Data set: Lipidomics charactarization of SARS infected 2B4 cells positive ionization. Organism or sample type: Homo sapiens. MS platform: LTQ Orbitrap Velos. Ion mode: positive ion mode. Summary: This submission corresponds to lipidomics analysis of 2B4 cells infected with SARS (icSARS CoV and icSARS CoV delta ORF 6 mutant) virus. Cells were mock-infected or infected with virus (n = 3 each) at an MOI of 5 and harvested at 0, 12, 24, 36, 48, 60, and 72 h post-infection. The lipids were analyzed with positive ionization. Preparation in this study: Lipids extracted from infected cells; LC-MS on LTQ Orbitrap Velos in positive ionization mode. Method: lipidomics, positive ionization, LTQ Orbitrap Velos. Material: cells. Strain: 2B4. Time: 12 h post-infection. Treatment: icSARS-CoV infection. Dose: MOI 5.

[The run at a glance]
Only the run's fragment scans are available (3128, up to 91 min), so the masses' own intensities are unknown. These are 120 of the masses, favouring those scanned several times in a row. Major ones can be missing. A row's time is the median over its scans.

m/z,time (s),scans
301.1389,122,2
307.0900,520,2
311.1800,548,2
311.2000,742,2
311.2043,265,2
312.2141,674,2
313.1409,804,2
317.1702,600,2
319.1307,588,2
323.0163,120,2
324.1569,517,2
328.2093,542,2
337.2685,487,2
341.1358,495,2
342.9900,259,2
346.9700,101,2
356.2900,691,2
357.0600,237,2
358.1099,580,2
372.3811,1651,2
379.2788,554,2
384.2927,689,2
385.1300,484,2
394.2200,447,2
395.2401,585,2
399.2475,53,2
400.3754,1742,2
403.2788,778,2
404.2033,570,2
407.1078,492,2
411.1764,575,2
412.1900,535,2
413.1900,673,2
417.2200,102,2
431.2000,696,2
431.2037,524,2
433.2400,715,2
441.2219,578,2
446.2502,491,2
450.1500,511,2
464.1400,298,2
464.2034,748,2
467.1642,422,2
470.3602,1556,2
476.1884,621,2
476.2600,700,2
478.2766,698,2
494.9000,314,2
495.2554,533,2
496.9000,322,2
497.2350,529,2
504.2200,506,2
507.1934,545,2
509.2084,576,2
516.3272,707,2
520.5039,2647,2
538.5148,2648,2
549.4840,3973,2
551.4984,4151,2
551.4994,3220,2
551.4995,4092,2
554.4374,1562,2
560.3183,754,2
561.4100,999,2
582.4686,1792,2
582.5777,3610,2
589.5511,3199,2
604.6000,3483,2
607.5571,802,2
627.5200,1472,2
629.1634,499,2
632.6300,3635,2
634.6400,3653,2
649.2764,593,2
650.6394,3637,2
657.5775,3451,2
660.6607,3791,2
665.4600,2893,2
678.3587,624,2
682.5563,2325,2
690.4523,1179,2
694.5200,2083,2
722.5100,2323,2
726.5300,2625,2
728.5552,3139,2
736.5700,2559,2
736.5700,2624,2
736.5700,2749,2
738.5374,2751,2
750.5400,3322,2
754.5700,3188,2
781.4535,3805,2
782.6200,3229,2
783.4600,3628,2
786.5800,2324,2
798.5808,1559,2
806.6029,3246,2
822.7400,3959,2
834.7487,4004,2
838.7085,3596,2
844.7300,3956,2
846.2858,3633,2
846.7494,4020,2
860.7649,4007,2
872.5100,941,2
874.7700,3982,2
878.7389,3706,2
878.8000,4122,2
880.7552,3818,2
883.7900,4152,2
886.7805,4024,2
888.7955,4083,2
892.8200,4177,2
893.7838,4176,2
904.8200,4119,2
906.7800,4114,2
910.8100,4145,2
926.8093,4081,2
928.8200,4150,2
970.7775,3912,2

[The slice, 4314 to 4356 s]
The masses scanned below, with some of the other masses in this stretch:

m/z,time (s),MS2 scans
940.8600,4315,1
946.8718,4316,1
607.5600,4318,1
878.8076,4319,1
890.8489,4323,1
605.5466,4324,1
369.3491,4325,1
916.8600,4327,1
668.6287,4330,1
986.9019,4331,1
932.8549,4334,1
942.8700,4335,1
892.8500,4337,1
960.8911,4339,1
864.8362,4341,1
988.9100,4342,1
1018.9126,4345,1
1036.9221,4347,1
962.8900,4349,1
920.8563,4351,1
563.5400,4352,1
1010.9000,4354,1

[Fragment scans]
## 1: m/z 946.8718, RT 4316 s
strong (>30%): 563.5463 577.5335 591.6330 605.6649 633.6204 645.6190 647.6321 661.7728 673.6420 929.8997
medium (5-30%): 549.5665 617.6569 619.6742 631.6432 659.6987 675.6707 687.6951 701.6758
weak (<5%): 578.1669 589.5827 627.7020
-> Tentative composition C60H116NO6+.

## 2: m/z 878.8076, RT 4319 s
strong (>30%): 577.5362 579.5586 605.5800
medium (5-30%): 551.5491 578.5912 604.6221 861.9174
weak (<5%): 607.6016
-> Tentative composition C55H108NO6+. This scan alone may not settle the call.

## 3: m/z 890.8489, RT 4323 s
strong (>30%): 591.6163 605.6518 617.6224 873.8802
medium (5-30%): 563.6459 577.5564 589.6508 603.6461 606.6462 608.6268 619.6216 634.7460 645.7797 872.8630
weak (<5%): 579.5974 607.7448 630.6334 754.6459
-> Tentative composition C57H112NO5+. This scan alone may not settle the call.

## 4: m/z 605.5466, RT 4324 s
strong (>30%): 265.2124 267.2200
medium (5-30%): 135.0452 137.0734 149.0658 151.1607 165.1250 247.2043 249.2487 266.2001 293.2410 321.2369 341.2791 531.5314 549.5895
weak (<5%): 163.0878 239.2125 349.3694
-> The ion is C39H73O4+. This scan alone may not settle the call.

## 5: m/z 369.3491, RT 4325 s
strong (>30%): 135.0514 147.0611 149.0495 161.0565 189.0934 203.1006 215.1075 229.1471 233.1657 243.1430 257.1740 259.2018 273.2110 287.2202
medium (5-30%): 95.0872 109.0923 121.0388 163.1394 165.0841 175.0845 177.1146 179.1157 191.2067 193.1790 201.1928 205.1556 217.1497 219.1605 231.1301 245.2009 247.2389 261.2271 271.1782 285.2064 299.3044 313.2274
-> The ion is C27H45+. This scan alone may not settle the call. Much of the strong signal is not assigned to this ion.

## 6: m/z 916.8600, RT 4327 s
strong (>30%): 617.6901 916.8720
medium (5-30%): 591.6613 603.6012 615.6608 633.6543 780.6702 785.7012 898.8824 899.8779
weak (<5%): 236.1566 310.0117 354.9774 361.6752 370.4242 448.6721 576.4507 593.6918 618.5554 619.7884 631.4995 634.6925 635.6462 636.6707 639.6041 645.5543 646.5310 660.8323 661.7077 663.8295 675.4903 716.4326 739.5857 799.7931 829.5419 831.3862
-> Tentative composition C59H114NO5+. This scan alone may not settle the call.

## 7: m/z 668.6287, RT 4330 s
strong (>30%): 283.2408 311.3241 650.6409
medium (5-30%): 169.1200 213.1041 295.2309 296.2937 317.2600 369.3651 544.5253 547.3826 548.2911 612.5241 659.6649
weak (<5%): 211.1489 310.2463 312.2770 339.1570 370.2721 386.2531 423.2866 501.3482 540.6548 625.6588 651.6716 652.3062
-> Tentative composition C45H82NO2+. This scan alone may not settle the call. Much of the strong signal is not assigned to this ion.

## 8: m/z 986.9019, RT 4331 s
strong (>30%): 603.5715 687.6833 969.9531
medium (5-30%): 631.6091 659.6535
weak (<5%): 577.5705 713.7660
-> Tentative composition C63H120NO6+. Confidence 0.70.

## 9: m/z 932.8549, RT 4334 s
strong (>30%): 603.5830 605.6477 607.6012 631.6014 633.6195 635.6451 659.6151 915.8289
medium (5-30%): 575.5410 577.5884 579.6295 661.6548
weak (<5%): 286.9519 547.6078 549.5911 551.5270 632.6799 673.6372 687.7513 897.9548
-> Tentative composition C59H114NO6+. This scan alone may not settle the call.

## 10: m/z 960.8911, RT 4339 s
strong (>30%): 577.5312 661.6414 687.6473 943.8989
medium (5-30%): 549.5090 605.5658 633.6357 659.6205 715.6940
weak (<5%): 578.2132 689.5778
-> Tentative composition C61H118NO6+.

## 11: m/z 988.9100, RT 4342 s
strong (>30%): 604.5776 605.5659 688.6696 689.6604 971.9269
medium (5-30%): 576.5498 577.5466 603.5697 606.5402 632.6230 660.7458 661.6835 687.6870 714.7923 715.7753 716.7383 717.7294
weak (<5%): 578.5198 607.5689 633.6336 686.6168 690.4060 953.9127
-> The ion is C63H120NO6+. What was isolated is the M+2 isotope of that ion.

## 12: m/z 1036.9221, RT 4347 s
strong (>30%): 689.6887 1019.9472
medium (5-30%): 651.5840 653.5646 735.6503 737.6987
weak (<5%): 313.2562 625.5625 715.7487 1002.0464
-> Tentative composition C67H122NO6+. This scan alone may not settle the call.

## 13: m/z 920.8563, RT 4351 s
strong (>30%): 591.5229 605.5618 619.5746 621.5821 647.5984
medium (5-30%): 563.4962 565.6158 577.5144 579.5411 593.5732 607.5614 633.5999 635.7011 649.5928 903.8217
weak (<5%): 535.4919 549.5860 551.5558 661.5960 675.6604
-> The ion is C58H114NO6+.

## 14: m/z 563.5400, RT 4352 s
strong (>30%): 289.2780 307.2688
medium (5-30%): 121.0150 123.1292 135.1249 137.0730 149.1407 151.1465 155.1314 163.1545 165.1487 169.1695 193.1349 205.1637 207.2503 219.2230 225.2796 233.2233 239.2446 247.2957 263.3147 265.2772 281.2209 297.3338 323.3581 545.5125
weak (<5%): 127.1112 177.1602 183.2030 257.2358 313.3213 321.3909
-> Small ions: 163.1545 C6H19N4O+, 151.1465 C11H19+.

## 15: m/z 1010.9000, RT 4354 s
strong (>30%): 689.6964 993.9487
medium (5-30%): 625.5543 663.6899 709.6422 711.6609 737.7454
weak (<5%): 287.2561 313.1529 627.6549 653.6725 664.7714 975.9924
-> Tentative composition C65H120NO6+. This scan alone may not settle the call.

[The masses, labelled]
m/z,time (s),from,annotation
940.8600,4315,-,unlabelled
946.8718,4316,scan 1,tentatively C60H116NO6+
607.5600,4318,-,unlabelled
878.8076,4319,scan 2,tentatively C55H108NO6+
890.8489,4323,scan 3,tentatively C57H112NO5+
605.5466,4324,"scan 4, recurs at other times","probably C39H73O4+ (perhaps background, or a peak's tail)"
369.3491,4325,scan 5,probably C27H45+ (the spectrum may be mixed)
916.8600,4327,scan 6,tentatively C59H114NO5+
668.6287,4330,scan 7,tentatively C45H82NO2+ (the spectrum may be mixed)
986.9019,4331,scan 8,tentatively C63H120NO6+
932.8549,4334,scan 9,tentatively C59H114NO6+
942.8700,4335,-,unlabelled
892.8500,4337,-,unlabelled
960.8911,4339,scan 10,tentatively C61H118NO6+
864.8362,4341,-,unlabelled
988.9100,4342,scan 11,perhaps an isotope peak of C63H120NO6+
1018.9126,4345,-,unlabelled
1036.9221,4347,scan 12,tentatively C67H122NO6+
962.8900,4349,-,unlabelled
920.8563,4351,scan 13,probably C58H114NO6+
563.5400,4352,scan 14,unlabelled
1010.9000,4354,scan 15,tentatively C65H120NO6+